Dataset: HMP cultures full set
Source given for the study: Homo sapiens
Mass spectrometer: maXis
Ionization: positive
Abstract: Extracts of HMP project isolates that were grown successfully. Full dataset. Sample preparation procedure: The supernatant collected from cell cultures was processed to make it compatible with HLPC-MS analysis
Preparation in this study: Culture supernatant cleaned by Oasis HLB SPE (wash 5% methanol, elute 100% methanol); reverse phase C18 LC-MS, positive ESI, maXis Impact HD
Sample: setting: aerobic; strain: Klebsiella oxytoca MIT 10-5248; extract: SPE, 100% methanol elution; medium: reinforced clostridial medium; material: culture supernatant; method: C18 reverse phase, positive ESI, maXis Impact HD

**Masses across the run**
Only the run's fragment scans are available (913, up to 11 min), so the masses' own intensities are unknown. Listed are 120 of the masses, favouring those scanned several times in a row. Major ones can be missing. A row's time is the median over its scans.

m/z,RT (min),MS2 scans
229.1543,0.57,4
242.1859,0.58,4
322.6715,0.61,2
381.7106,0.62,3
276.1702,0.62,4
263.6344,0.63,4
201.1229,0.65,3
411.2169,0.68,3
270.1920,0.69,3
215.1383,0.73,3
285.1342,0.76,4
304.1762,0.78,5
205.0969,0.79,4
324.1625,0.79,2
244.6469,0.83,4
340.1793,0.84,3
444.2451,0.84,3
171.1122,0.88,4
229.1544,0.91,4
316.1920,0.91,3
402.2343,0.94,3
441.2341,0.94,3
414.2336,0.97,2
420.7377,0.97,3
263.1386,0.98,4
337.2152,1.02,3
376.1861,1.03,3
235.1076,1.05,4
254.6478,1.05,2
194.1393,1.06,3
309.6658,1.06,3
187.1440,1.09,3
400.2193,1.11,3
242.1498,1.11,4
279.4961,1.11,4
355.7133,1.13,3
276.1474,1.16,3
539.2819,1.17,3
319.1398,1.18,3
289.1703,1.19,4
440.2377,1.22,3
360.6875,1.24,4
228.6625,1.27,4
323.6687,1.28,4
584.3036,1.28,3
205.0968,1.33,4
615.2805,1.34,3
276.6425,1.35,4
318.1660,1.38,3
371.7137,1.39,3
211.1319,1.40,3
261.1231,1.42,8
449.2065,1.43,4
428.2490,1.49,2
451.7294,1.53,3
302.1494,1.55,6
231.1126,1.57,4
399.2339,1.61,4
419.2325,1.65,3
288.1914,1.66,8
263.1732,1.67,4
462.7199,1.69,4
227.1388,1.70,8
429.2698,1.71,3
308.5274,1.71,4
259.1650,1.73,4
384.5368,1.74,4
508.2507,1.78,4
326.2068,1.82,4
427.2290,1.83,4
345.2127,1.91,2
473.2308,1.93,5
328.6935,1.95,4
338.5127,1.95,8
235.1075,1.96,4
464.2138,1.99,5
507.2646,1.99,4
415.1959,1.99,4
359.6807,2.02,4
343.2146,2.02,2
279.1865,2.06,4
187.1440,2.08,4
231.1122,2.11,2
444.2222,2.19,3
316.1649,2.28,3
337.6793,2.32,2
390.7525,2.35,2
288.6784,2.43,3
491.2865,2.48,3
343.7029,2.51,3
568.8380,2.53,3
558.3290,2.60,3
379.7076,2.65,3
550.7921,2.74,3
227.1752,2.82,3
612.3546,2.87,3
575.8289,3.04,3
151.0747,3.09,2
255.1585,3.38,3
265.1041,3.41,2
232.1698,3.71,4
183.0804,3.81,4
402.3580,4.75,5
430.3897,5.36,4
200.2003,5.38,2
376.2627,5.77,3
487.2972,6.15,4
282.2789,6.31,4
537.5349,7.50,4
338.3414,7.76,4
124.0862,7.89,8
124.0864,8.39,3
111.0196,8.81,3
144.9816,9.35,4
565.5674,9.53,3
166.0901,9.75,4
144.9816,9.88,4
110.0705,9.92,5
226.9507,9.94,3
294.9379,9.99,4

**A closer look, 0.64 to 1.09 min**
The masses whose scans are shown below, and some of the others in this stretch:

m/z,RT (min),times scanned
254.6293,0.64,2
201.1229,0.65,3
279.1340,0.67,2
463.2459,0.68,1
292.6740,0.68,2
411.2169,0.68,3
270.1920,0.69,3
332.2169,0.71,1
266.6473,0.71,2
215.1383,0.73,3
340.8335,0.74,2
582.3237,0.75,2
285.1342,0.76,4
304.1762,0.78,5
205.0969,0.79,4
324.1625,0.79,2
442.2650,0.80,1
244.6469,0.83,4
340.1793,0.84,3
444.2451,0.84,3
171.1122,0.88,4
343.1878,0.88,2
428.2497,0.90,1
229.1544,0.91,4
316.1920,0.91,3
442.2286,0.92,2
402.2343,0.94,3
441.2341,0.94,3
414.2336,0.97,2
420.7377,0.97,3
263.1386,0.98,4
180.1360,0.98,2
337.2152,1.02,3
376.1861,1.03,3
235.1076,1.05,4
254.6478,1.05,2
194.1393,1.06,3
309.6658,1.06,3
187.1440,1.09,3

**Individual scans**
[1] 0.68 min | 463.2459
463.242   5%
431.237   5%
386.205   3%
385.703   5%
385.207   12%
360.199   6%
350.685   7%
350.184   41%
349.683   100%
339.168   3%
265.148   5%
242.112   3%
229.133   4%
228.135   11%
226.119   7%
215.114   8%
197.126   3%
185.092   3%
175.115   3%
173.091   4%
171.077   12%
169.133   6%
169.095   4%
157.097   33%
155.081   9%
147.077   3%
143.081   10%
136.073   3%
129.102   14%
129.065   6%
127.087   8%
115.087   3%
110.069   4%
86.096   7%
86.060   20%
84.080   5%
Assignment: Small ions: 127.087 C6H11N2O+, 86.096 C5H12N+, 86.060 C4H8NO+, 84.080 C5H10N+. No formula scored well. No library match.

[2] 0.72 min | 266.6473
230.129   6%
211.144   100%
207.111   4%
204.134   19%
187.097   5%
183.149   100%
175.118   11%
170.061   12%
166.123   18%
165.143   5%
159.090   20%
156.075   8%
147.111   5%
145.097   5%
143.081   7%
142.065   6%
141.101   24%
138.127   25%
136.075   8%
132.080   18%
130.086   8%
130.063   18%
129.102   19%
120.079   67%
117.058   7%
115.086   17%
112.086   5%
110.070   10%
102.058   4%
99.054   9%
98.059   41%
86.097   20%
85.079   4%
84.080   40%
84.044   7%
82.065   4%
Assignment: No formula scored well. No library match.

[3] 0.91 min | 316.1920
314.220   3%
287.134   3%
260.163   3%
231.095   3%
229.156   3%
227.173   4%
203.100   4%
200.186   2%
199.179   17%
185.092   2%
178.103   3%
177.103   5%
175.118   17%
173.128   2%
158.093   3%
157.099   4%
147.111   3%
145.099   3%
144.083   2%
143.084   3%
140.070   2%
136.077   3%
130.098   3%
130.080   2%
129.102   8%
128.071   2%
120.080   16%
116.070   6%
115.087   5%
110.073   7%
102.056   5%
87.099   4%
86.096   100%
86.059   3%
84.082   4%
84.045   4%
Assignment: Small ions: 116.070 C5H10NO2+, 86.096 C5H12N+. No formula scored well. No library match.

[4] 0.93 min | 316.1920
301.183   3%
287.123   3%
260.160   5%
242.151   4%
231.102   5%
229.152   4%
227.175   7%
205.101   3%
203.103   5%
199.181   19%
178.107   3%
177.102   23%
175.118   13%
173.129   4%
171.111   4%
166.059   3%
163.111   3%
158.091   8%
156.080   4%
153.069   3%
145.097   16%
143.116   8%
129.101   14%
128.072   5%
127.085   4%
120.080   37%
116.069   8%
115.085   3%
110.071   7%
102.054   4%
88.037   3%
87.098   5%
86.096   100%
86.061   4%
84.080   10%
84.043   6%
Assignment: Best ion formula, uncertain: C19H26NO3+. The call may need more than this one scan. Confidence 0.55.
Fragment ions: m/z 84.043 C4H6NO+ | m/z 84.080 C5H10N+ | m/z 86.061 C4H8NO+ | m/z 86.096 C5H12N+ | m/z 116.069 C5H10NO2+ | m/z 231.102 C14H15O3+ (C5H11N lost)

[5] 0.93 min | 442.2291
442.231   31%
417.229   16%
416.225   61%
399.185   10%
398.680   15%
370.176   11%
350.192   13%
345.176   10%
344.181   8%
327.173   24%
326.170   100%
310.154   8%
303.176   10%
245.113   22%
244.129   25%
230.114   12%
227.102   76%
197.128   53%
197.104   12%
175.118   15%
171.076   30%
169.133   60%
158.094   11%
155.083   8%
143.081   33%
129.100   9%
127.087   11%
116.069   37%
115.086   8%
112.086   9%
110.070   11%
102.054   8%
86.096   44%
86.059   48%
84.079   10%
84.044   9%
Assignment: Small ions: 127.087 C6H11N2O+, 116.069 C5H10NO2+, 115.086 C5H11N2O+, 102.054 C4H8NO2+, 86.096 C5H12N+, 86.059 C4H8NO+, 84.079 C5H10N+, 84.044 C4H6NO+. No formula scored well. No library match.

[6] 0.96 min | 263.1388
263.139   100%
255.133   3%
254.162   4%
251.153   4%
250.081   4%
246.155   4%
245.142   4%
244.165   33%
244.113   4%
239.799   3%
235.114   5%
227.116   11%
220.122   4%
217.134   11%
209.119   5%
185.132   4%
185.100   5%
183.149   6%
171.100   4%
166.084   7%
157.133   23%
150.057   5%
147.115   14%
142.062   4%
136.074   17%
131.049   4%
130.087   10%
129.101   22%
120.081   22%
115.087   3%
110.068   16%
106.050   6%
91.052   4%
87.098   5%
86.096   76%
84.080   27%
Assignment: Likely formula C14H18N2O3 ([M+H]+, ion C14H19N2O3+). This scan alone may not settle the call. Confidence 0.77.
Fragment ions: m/z 84.080 C5H10N+ (C9H9NO3 lost) | m/z 86.096 C5H12N+ (C9H7NO3 lost) | m/z 106.050 C3H8NO3+ (C11H11N lost) | m/z 115.087 C5H11N2O+ (C9H8O2 lost) | m/z 130.087 C6H12NO2+ (C8H7NO lost) | m/z 131.049 C9H7O+ (C5H12N2O2 lost) | m/z 136.074 C8H10NO+ (C6H9NO2 lost) | m/z 147.115 C11H15+ (C3H4N2O3 lost) | m/z 166.084 C9H12NO2+ (C5H7NO lost) | m/z 171.100 C9H15O3+ (C5H4N2 lost) | m/z 217.134 C13H17N2O+ (CH2O2 lost) | m/z 227.116 C14H15N2O+ (2 H2O lost) | m/z 263.139 precursor

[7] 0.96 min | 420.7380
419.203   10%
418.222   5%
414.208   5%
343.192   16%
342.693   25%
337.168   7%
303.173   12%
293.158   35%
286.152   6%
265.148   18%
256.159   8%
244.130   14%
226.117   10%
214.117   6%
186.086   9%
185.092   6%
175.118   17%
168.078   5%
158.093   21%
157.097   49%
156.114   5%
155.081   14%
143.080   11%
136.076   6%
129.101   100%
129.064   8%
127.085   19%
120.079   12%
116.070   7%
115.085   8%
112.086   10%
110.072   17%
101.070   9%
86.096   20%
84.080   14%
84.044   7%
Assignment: Small ions: 116.070 C5H10NO2+, 115.085 C5H11N2O+, 101.070 C4H9N2O+, 86.096 C5H12N+, 84.080 C5H10N+, 84.044 C4H6NO+. No formula scored well. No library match.

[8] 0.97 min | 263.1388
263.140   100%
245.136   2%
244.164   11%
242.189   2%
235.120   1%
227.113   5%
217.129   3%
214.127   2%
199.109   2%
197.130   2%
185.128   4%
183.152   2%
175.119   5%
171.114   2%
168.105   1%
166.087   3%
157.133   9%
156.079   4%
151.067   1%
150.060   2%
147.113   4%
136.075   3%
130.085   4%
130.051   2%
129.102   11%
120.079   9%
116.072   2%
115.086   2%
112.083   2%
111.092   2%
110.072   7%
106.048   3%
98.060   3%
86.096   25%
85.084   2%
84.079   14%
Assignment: Likely formula C14H18N2O3 ([M+H]+, ion C14H19N2O3+). This scan alone may not settle the call. Confidence 0.78.
Fragment ions: m/z 84.079 C5H10N+ (C9H9NO3 lost) | m/z 86.096 C5H12N+ (C9H7NO3 lost) | m/z 98.060 C5H8NO+ (C9H11NO2 lost) | m/z 106.048 C3H8NO3+ (C11H11N lost) | m/z 111.092 C6H11N2+ (C8H8O3 lost) | m/z 115.086 C5H11N2O+ (C9H8O2 lost) | m/z 130.085 C6H12NO2+ (C8H7NO lost) | m/z 136.075 C8H10NO+ (C6H9NO2 lost) | m/z 263.140 precursor

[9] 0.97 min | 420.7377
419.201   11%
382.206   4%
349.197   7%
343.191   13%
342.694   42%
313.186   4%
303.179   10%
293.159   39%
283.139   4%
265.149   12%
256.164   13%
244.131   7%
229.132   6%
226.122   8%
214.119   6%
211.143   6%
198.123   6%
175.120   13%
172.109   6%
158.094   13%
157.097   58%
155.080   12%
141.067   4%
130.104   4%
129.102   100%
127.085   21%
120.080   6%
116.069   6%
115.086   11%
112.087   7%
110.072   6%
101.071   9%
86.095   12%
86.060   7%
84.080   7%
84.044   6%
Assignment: Small ions: 115.086 C5H11N2O+, 101.071 C4H9N2O+, 86.095 C5H12N+, 86.060 C4H8NO+, 84.080 C5H10N+, 84.044 C4H6NO+. No formula scored well. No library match.

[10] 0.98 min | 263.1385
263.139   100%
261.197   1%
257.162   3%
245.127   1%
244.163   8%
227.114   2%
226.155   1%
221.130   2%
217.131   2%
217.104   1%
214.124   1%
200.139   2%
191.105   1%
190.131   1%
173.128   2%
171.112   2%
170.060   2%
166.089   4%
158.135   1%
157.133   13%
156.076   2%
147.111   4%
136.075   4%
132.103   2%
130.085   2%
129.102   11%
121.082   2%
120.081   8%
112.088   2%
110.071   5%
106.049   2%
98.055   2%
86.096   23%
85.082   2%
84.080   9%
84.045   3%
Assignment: Best ion formula, uncertain: C14H19N2O3+. This scan alone may not settle the call. Confidence 0.85.
Fragment ions: m/z 84.045 C4H6NO+ (C10H13NO2 lost) | m/z 84.080 C5H10N+ (C9H9NO3 lost) | m/z 86.096 C5H12N+ (C9H7NO3 lost) | m/z 106.049 C3H8NO3+ (C11H11N lost) | m/z 130.085 C6H12NO2+ (C8H7NO lost) | m/z 136.075 C8H10NO+ (C6H9NO2 lost) | m/z 147.111 C6H15N2O2+ (C8H4O lost) | m/z 170.060 C11H8NO+ | m/z 171.112 C8H15N2O2+ (C6H4O lost) | m/z 191.105 C12H15O2+ (C2H4N2O lost) | m/z 217.131 C13H17N2O+ (CH2O2 lost) | m/z 245.127 C14H17N2O2+ (H2O lost)

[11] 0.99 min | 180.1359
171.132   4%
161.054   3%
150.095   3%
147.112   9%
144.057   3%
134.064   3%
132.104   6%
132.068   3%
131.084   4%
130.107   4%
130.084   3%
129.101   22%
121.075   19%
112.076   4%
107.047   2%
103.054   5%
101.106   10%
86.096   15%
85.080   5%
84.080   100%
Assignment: Small ions: 86.096 C5H12N+, 84.080 C5H10N+. No formula scored well. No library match.

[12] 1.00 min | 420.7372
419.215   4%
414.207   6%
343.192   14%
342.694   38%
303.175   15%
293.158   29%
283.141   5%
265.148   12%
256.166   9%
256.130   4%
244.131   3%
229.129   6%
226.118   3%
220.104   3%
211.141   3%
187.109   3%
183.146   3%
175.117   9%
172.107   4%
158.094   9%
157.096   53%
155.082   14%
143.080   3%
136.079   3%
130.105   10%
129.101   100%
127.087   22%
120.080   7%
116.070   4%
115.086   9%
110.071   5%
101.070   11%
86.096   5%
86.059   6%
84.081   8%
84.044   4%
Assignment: Small ions: 127.087 C6H11N2O+, 115.086 C5H11N2O+, 101.070 C4H9N2O+, 86.096 C5H12N+, 86.059 C4H8NO+, 84.081 C5H10N+. No formula scored well. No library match.

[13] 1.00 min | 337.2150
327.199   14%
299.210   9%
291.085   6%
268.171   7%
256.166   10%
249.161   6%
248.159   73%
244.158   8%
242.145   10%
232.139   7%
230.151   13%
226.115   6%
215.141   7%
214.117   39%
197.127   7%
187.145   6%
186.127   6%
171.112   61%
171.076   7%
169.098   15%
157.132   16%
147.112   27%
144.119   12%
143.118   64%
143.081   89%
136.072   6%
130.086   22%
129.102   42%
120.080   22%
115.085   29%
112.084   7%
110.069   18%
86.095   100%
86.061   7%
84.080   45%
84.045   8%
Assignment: Small ions: 147.112 C6H15N2O2+, 143.118 C7H15N2O+, 115.085 C5H11N2O+, 86.095 C5H12N+, 86.061 C4H8NO+, 84.080 C5H10N+, 84.045 C4H6NO+. No formula scored well. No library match.

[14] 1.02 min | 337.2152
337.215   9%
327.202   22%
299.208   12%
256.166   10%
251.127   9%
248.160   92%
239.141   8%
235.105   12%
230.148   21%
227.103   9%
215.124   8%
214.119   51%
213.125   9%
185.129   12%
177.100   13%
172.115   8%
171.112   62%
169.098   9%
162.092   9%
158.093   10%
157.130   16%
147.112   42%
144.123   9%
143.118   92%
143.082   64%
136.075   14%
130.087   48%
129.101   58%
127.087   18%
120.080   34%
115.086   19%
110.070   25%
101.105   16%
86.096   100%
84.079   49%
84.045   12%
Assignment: Small ions: 130.087 C6H12NO2+, 127.087 C6H11N2O+, 115.086 C5H11N2O+, 86.096 C5H12N+, 84.079 C5H10N+, 84.045 C4H6NO+. No formula scored well. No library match.

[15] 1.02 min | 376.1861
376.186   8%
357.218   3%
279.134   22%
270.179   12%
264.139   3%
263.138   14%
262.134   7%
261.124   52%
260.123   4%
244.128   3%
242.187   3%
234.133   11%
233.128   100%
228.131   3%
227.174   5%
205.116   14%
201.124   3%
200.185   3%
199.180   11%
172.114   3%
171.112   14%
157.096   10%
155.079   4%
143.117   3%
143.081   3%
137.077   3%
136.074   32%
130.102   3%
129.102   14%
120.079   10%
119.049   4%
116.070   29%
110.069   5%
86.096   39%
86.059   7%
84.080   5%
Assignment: [M+H]+ of C19H25N3O5; a weak lead is Pro-Tyr-Pro, O=C(NC(Cc1ccc(O)cc1)C(=O)N1CCCC1C(=O)O)C1CCCN1 or something close to it. Confidence 0.51.
Structure candidates for C19H25N3O5 [M+H]+, most likely first: Pro-Tyr-Pro, O=C(NC(Cc1ccc(O)cc1)C(=O)N1CCCC1C(=O)O)C1CCCN1, p=17% | not listed, p=83%
Fragment ions: m/z 84.080 C5H10N+ | m/z 86.059 C4H8NO+ | m/z 86.096 C5H12N+ | m/z 116.070 C5H10NO2+ | m/z 136.074 C8H10NO+ | m/z 157.096 C7H13N2O2+ | m/z 171.112 C8H15N2O2+ | m/z 205.116 C8H17N2O4+ (C11H9NO lost) | m/z 233.128 C13H17N2O2+ (C6H9NO3 lost) | m/z 261.124 C14H17N2O3+ (C5H9NO2 lost) | m/z 262.134 C17H16N3+ | m/z 263.138 C14H19N2O3+ (C5H7NO2 lost) | m/z 279.134 C14H19N2O4+ (C5H7NO lost) | m/z 376.186 precursor

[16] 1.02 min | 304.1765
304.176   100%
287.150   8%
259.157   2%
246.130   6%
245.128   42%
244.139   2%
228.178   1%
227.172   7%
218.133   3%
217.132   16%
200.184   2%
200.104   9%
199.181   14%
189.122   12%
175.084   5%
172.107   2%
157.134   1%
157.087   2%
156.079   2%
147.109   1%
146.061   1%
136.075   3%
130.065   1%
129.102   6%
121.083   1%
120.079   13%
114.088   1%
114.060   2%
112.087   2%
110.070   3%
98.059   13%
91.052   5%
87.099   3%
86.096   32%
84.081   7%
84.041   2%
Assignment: [M+H]+ of C15H21N5O2; a weak lead is N=C(N)NCCCC1NC(=O)C(Cc2ccccc2)NC1=O or something close to it. Confidence 0.50.
Structure candidates for C15H21N5O2 [M+H]+, most likely first: N=C(N)NCCCC1NC(=O)C(Cc2ccccc2)NC1=O, p=41% | not listed, p=59%
Fragment ions: m/z 84.081 C5H10N+ | m/z 86.096 C5H12N+ | m/z 98.059 C5H8NO+ | m/z 110.070 C5H8N3+ (C10H14N2O2 lost) | m/z 112.087 C5H10N3+ (C10H12N2O2 lost) | m/z 136.075 C8H10NO+ (C7H12N4O lost) | m/z 156.079 C11H10N+ (C4H12N4O2 lost) | m/z 172.107 C7H14N3O2+ (C8H8N2 lost) | m/z 175.084 C8H9N5+• | m/z 200.104 C11H12N4+• | m/z 217.132 C13H17N2O+ (C2H5N3O lost) | m/z 245.128 C14H17N2O2+ (CH5N3 lost) | m/z 287.150 C15H19N4O2+ (NH3 lost) | m/z 304.176 precursor

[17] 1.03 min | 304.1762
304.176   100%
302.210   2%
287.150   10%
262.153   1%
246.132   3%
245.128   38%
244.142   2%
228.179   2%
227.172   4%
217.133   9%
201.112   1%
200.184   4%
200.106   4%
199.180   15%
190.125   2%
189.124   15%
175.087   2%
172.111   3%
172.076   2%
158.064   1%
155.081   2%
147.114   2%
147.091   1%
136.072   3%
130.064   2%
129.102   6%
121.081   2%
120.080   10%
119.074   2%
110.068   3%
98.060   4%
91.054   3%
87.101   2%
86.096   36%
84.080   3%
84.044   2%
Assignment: [M+H]+ of C15H21N5O2; a weak lead is N=C(N)NCCCC1NC(=O)C(Cc2ccccc2)NC1=O or something close to it. Confidence 0.50.
Structure candidates for C15H21N5O2 [M+H]+, most likely first: N=C(N)NCCCC1NC(=O)C(Cc2ccccc2)NC1=O, p=41% | not listed, p=59%
Fragment ions: m/z 84.044 C4H6NO+ | m/z 84.080 C5H10N+ | m/z 86.096 C5H12N+ | m/z 91.054 C7H7+ | m/z 98.060 C5H8NO+ | m/z 130.064 C9H8N+ (C6H14N4O2 lost) | m/z 155.081 C7H11N2O2+ (C8H11N3 lost) | m/z 172.076 C11H10NO+ (C4H12N4O lost) | m/z 172.111 C12H14N+ (C3H8N4O2 lost) | m/z 175.087 C10H11N2O+ (C5H11N3O lost) | m/z 189.124 C11H15N3+• | m/z 200.106 C13H14NO+ (C2H8N4O lost) | m/z 217.133 C13H17N2O+ (C2H5N3O lost) | m/z 244.142 C14H18N3O+ (CH4N2O lost) | m/z 245.128 C14H17N2O2+ (CH5N3 lost) | m/z 287.150 C15H19N4O2+ (NH3 lost) | m/z 304.176 precursor

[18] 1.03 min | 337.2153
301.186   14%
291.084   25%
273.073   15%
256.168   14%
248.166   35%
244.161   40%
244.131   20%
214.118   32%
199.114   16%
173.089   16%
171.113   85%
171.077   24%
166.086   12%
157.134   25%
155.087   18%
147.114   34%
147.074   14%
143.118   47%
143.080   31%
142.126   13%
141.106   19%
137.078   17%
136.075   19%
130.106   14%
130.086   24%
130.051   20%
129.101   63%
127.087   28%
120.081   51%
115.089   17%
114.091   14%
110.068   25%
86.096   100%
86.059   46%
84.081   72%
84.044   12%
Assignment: Small ions: 157.134 C8H17N2O+, 143.118 C7H15N2O+, 86.096 C5H12N+, 86.059 C4H8NO+, 84.081 C5H10N+, 84.044 C4H6NO+. No formula scored well. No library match.

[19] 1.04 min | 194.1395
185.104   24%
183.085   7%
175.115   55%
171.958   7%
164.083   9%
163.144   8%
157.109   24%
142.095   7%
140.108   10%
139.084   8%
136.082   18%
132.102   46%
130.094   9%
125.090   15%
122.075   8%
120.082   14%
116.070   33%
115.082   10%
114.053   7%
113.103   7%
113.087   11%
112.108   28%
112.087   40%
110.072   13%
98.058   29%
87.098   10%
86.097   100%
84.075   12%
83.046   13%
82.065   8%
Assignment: Likely formula C8H19NO4 ([M+H]+, ion C8H20NO4+). This scan alone may not settle the call. Confidence 0.74.
Fragment ions: m/z 82.065 C5H8N+ | m/z 86.097 C5H12N+ (C3H8O4 lost) | m/z 116.070 C5H10NO2+ | m/z 132.102 C6H14NO2+ (C2H6O2 lost)

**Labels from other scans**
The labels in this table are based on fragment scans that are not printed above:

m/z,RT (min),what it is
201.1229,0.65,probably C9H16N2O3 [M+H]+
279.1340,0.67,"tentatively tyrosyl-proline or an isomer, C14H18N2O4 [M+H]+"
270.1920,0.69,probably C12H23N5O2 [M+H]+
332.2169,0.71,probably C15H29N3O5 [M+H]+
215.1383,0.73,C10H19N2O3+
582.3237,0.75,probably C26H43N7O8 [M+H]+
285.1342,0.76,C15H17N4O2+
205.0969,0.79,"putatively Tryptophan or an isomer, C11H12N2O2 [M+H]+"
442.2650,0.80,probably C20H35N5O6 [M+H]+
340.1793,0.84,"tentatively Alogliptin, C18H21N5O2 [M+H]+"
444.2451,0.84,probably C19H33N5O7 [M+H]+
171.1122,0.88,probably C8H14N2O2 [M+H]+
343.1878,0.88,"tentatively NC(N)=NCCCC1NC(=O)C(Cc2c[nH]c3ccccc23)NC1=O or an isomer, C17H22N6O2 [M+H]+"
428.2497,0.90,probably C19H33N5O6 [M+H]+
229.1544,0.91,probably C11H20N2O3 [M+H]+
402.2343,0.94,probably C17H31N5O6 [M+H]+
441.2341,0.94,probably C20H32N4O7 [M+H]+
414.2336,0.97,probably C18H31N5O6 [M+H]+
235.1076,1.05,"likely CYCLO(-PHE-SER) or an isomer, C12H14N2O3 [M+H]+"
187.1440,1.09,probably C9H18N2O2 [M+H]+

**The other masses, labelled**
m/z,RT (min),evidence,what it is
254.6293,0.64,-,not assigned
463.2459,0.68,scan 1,not assigned
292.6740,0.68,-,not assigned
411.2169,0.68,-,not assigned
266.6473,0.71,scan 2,not assigned
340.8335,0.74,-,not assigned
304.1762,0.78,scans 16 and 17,"tentatively N=C(N)NCCCC1NC(=O)C(Cc2ccccc2)NC1=O or an isomer, C15H21N5O2 [M+H]+"
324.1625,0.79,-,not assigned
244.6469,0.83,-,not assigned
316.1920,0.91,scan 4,tentatively C19H26NO3+
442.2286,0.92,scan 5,not assigned
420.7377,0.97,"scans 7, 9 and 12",not assigned
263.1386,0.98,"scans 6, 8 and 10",probably C14H18N2O3 [M+H]+
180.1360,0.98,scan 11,not assigned
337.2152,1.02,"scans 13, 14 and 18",not assigned
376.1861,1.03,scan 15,"tentatively Pro-Tyr-Pro or an isomer, C19H25N3O5 [M+H]+"
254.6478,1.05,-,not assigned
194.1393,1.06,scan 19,probably C8H19NO4 [M+H]+
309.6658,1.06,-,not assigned